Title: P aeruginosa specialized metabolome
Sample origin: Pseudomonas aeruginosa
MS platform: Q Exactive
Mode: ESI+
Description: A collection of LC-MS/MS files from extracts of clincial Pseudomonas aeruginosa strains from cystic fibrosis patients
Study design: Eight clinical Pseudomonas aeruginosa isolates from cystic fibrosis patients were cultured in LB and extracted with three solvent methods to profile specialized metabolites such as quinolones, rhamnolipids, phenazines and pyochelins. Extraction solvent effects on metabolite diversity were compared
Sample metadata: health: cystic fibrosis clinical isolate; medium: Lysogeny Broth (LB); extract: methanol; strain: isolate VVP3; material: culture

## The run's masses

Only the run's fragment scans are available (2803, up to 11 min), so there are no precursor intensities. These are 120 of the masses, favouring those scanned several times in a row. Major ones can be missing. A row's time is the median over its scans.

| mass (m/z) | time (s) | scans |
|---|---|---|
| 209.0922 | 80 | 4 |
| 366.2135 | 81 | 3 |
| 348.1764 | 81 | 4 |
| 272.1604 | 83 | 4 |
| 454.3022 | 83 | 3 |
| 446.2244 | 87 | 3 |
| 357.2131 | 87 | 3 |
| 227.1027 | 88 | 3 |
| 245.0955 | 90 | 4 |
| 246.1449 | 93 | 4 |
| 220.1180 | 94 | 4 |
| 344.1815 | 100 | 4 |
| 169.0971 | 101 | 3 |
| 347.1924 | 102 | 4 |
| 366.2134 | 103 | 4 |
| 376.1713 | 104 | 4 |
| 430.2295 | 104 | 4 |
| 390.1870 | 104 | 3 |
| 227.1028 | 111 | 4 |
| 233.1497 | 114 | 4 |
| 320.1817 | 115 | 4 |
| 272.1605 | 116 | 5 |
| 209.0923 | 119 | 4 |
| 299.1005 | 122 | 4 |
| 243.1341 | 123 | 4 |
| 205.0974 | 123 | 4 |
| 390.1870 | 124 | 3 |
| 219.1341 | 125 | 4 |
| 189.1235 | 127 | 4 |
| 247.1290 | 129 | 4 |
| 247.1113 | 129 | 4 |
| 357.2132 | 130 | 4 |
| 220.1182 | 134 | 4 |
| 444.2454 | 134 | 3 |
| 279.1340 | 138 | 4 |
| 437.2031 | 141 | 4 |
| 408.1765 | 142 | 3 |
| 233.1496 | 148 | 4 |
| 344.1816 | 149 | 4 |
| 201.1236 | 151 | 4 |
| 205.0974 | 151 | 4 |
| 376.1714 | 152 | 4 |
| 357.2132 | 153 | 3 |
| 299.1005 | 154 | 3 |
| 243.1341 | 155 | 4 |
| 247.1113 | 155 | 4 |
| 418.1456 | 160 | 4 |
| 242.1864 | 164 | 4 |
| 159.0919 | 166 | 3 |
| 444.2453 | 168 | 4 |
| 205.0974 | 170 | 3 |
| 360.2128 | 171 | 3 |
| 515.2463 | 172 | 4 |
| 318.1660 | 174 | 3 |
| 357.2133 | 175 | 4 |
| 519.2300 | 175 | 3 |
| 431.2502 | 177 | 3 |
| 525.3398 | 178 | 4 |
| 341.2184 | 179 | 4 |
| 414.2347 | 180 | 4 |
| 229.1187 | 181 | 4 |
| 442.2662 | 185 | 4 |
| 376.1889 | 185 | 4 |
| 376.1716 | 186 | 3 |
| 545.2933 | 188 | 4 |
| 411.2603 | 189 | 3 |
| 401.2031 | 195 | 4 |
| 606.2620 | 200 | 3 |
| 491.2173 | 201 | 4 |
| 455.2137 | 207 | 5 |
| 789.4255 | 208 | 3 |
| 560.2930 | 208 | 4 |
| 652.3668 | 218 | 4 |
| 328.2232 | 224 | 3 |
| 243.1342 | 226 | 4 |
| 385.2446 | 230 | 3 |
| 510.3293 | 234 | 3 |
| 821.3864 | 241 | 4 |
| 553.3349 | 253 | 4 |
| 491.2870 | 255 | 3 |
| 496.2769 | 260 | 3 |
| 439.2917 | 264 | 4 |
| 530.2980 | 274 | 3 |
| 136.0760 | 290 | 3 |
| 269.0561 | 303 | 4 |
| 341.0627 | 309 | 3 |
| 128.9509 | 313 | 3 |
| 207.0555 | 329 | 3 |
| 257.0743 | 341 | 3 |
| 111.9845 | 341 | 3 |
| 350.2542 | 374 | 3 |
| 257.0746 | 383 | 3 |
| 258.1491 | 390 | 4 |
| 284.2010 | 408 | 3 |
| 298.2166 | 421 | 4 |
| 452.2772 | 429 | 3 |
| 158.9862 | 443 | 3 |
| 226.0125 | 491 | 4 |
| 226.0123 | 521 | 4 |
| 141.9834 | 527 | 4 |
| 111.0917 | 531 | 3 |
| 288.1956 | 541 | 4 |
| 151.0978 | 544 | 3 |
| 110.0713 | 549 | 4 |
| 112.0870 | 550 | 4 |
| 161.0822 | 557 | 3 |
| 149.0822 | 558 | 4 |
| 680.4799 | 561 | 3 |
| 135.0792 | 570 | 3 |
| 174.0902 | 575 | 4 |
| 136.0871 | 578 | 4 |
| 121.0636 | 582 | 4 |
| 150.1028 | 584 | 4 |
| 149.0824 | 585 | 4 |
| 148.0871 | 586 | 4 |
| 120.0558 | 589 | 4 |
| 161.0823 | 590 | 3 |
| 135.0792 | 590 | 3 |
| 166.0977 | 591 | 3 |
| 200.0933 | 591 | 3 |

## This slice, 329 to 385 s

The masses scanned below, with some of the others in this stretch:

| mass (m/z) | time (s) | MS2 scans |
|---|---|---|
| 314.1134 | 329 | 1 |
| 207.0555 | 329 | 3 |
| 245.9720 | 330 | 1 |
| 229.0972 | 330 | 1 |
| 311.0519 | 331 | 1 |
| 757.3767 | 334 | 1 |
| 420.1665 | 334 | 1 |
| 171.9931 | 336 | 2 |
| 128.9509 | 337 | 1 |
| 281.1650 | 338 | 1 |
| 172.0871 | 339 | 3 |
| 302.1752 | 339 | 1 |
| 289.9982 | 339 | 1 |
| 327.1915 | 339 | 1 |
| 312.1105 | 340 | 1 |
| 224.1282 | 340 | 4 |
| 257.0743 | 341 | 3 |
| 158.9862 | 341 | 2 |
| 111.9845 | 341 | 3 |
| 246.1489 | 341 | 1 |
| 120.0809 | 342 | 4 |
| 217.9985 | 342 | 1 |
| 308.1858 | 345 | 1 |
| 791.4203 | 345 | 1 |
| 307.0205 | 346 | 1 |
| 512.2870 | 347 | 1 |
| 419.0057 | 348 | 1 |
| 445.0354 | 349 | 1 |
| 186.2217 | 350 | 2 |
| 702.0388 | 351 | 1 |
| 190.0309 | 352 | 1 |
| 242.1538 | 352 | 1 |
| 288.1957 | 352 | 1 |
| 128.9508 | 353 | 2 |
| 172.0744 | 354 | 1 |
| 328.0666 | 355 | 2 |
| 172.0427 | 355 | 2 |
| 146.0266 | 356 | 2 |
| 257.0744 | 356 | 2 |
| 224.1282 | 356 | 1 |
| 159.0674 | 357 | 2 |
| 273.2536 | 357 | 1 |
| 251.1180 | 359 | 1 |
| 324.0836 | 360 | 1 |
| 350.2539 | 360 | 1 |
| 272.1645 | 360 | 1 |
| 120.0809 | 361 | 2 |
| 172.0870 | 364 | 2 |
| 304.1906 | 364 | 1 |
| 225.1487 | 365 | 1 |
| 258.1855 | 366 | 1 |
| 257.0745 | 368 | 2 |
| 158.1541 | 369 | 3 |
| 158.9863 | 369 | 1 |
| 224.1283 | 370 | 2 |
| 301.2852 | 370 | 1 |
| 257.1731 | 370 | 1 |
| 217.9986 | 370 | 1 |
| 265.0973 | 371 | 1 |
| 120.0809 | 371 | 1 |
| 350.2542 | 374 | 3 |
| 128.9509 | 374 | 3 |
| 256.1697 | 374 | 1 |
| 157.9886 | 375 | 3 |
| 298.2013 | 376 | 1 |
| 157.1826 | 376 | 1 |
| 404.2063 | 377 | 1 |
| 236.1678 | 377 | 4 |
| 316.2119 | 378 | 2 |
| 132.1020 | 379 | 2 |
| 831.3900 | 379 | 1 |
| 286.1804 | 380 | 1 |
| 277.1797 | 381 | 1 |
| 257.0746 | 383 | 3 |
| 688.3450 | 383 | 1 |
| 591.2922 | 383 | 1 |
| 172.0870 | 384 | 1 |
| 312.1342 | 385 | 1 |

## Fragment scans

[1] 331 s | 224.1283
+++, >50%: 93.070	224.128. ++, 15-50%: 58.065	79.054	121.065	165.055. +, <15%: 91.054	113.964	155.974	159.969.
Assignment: Peaks explained: 165.055 C9H9O3+, 121.065 C8H9O+, 93.070 C7H9+, 79.054 C6H7+. The ion is C12H18NO3+. Confidence 1.00.

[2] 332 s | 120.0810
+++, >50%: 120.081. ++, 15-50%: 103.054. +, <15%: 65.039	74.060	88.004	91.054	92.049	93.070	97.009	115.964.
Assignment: The ion is C8H10N+. Confidence 1.00. Class: Organonitrogen compounds.

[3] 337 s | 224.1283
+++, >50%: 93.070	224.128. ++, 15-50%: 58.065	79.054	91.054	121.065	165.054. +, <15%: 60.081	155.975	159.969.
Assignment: Assigned ions: 165.054 C9H9O3+, 121.065 C8H9O+, 93.070 C7H9+, 91.054 C7H7+, 79.054 C6H7+, 58.065 C3H8N+. The ion is C12H18NO3+. Confidence 1.00.

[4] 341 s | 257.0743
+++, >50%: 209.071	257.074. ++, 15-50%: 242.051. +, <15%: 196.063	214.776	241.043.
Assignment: Fragment formulas: 241.043 C13H9N2OS+, 209.071 C13H9N2O+. C14H13N2OS+; most likely C14H12N2OS as [M+H]+. No structure assigned. Confidence 0.98.

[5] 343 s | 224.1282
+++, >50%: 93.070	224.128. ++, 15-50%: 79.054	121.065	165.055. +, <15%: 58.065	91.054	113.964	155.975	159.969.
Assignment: The ion is C12H18NO3+. Confidence 1.00.

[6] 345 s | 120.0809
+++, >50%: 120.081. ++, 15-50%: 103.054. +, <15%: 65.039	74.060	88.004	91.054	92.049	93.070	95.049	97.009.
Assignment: The ion is C8H10N+. Confidence 1.00. Class: Organonitrogen compounds. May be an in-source fragment.

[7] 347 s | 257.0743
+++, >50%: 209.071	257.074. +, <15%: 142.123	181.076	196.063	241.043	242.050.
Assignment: C14H13N2OS+; most likely C14H12N2OS as [M+H]+. No structure assigned. Confidence 0.98.

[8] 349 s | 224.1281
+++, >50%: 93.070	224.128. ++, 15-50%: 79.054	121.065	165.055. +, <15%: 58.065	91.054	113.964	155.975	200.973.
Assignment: The ion is C12H18NO3+. Confidence 1.00.

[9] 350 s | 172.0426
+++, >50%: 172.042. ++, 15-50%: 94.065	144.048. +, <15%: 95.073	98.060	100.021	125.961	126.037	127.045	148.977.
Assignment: Assigned ions: 144.048 C6H10NOS+, 100.021 C4H6NS+, 94.065 C6H8N+. The ion is C7H10NO2S+. Confidence 0.97.

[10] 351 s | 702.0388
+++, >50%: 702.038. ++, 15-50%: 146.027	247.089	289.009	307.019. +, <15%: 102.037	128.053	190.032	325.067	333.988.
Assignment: No confident formula. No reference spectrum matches.

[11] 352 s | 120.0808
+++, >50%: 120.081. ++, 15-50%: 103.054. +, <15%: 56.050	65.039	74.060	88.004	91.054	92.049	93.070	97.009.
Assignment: Assigned product ions: 103.054 C8H7+, 93.070 C7H9+, 92.049 C6H6N+, 91.054 C7H7+, 65.039 C5H5+, 56.050 C3H6N+. The ion is C8H10N+. Confidence 1.00. Class: Organonitrogen compounds.

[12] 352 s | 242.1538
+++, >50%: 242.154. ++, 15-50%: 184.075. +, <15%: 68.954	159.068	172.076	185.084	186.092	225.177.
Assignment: Level 4: C16H20NO+.

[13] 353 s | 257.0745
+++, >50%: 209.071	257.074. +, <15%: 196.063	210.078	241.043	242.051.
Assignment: C14H13N2OS+; most likely C14H12N2OS as [M+H]+. No structure assigned. Confidence 0.98.

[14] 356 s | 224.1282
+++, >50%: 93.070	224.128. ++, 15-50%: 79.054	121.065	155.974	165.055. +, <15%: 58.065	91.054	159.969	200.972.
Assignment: The ion is C12H18NO3+. Confidence 1.00.

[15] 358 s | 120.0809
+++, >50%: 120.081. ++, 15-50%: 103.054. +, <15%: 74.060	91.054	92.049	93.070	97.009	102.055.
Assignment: The ion is C8H10N+. Confidence 1.00. Class: Organonitrogen compounds.

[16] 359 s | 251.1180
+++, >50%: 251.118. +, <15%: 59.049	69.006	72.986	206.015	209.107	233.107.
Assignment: Losses from the precursor: H2O to 233.107, C2H2O to 209.107. C16H15N2O+; most likely C16H14N2O as [M+H]+. No structure assigned. Confidence 0.82.

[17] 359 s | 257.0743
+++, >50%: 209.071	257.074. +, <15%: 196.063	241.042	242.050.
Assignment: C14H13N2OS+; most likely C14H12N2OS as [M+H]+. No structure assigned. Confidence 0.98.

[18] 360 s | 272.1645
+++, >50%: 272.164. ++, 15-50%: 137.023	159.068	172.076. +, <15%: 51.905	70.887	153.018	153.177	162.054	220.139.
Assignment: The ion is C17H22NO2+. A better scan would help confirm this.

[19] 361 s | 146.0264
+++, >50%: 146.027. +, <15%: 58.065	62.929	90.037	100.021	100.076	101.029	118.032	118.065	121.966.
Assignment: Losses from the precursor: CO to 118.032, CH2O2 to 100.021. By mass alone: 58.065 C3H8N+. No confident formula. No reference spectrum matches.

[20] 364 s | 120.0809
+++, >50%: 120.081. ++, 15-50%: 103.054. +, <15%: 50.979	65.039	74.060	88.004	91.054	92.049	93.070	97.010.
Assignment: Assigned ions: 103.054 C8H7+, 93.070 C7H9+, 92.049 C6H6N+, 91.054 C7H7+, 65.039 C5H5+. The ion is C8H10N+. Confidence 1.00. Class: Organonitrogen compounds.

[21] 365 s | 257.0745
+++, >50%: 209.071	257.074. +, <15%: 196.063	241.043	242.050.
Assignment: Fragments: 241.043 C13H9N2OS+, 209.071 C13H9N2O+. C14H13N2OS+; most likely C14H12N2OS as [M+H]+. No structure assigned. Confidence 0.98.

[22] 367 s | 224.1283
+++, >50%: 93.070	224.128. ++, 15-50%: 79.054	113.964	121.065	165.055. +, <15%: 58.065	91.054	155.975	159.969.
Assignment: The ion is C12H18NO3+. Confidence 1.00.

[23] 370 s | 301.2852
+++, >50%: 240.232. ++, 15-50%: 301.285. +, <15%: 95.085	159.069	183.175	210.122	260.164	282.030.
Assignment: Assigned ions: 240.232 C15H30NO+, 183.175 C12H23O+, 95.085 C7H11+. Likely lauramidopropyl dimethylamine oxide, CCCCCCCCCCCC(=O)NCCC[N+](C)(C)[O-] or a close isomer (C17H36N2O2, [M+H]+). Confidence 0.75. Class: Fatty Acyls.

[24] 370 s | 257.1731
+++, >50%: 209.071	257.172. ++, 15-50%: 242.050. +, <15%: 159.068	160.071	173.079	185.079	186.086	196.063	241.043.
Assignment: Tentative composition C17H22NO+. What was isolated is the M+1 isotope of that ion.

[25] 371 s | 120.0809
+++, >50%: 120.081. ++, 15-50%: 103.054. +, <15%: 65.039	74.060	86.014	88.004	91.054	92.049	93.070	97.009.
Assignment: The ion is C8H10N+. Confidence 1.00. Class: Organonitrogen compounds.

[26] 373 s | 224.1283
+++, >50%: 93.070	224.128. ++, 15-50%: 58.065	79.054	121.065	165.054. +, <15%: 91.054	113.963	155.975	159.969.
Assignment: The ion is C12H18NO3+. Confidence 1.00.

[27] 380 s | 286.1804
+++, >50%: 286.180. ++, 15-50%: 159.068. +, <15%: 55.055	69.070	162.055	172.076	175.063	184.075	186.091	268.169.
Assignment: C18H24NO2+; most likely C18H23NO2 as [M+H]+. No structure assigned. Confidence 0.94. Class: Quinolines and derivatives.

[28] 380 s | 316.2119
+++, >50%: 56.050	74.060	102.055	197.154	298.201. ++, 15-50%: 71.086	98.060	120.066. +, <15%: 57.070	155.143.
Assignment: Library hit: CCCCCCCCCC(=O)CC(=O)NC(CCO)C(=O)O; C16H29NO5; [M+H]+.

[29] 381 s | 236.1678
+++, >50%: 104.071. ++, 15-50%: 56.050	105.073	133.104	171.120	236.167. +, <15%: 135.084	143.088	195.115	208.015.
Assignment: Tentative formulas, best first: C11H26NO2S+, score 0.81. Top candidate: [M+H]+ of C11H25NO2S. If C11H26NO2S+: fragments: 171.120 C10H19S+, 135.084 C6H15OS+, 133.104 C7H17S+, 104.071 C4H10NO2+, 56.050 C3H6N+. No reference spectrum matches.

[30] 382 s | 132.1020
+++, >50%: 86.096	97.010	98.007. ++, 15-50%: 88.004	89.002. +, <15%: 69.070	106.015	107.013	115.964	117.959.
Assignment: Losses from the precursor: CH2O2 to 86.096. Fragments: 86.096 C5H12N+, 69.070 C5H9+. C6H14NO2+; most likely C6H13NO2 as [M+H]+. No structure assigned. Some main peaks are unassigned, so the spectrum may be mixed.

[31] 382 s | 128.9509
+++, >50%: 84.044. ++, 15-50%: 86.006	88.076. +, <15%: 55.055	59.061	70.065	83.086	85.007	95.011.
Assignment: No confident formula. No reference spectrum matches.

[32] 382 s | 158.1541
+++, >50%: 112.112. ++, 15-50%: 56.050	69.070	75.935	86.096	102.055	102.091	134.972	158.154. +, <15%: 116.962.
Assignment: Losses from the precursor: C2H6O to 112.112, C4H8 to 102.091. C9H20NO+; most likely C9H19NO as [M+H]+. No structure assigned. Confidence 0.85.

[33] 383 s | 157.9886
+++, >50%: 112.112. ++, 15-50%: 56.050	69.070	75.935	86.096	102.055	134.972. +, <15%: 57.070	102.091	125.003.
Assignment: No confident formula. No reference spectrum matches.

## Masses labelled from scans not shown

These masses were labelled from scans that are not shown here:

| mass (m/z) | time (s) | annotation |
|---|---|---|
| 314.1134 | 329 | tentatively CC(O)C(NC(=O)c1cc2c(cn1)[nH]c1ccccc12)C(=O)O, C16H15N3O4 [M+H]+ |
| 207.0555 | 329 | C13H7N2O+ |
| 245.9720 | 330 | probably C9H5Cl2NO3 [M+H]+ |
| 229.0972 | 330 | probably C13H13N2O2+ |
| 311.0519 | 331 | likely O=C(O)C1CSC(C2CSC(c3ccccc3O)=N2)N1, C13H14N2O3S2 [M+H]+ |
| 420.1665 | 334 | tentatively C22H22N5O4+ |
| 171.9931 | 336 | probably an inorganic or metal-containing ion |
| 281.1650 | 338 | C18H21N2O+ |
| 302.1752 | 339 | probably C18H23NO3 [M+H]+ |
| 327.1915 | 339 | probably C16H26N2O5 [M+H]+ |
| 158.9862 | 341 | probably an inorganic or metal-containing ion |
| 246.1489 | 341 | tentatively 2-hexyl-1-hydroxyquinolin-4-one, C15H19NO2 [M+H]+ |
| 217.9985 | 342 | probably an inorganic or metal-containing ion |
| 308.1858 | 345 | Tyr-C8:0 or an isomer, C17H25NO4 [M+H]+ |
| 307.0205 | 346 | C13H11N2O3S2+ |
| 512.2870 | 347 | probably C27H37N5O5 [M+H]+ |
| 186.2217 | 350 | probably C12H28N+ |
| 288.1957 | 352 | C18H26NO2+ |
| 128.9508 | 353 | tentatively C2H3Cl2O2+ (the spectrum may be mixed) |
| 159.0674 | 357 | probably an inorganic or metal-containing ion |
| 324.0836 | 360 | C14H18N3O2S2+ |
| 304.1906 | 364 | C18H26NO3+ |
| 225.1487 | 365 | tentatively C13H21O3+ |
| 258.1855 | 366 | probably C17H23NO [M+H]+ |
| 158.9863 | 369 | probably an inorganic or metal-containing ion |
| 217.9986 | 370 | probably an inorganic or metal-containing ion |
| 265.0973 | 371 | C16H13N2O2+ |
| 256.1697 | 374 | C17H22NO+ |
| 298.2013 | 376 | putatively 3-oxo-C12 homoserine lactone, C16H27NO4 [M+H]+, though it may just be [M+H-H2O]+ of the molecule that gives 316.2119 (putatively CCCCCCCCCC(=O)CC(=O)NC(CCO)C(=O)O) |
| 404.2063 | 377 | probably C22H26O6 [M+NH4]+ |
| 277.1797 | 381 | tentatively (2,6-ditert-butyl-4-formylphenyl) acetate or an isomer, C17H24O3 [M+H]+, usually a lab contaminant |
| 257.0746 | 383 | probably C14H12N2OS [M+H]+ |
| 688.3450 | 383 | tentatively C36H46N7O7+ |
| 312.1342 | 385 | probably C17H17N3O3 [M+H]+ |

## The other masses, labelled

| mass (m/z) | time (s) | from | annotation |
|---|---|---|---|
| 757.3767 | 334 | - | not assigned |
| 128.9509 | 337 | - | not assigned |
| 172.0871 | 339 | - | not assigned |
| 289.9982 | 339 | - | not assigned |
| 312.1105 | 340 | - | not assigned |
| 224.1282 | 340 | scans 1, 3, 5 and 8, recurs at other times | C12H18NO3+ (perhaps background, or a peak's tail) |
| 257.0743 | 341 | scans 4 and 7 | probably C14H12N2OS [M+H]+ |
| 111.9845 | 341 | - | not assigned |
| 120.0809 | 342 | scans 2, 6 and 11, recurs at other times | C8H10N+ (perhaps background, or a peak's tail) |
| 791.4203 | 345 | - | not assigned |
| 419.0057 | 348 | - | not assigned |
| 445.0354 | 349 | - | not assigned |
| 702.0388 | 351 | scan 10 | not assigned |
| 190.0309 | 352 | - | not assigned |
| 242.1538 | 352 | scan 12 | C16H20NO+ |
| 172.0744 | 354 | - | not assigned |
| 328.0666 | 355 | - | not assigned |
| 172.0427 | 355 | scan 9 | C7H10NO2S+ |
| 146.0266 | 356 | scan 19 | not assigned |
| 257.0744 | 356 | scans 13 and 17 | probably C14H12N2OS [M+H]+ |
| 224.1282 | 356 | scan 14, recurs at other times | C12H18NO3+ (perhaps background, or a peak's tail) |
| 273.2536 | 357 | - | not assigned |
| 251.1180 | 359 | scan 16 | probably C16H14N2O [M+H]+ |
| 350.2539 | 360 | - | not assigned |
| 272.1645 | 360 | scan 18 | probably C17H22NO2+ |
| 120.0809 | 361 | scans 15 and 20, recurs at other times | C8H10N+ (perhaps background, or a peak's tail) |
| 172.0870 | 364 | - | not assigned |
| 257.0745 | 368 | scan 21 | probably C14H12N2OS [M+H]+ |
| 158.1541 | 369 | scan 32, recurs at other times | probably C9H19NO [M+H]+ (perhaps background, or a peak's tail) |
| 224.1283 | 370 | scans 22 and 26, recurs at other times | C12H18NO3+ (perhaps background, or a peak's tail) |
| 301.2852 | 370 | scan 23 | likely lauramidopropyl dimethylamine oxide or an isomer, C17H36N2O2 [M+H]+, usually a lab contaminant |
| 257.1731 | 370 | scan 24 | perhaps an isotope peak of C17H22NO+ |
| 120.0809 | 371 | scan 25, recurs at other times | C8H10N+ (perhaps background, or a peak's tail) |
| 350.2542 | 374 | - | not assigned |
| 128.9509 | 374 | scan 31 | not assigned |
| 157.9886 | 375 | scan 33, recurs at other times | not assigned (perhaps background, or a peak's tail) |
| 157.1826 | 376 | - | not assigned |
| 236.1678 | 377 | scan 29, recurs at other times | not assigned (perhaps background, or a peak's tail) |
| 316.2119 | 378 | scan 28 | putatively CCCCCCCCCC(=O)CC(=O)NC(CCO)C(=O)O, C16H29NO5 [M+H]+ |
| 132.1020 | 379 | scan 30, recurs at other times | probably C6H13NO2 [M+H]+ (the spectrum may be mixed) (perhaps background, or a peak's tail) |
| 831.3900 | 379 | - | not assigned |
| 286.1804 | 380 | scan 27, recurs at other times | probably C18H23NO2 [M+H]+ (perhaps background, or a peak's tail) |
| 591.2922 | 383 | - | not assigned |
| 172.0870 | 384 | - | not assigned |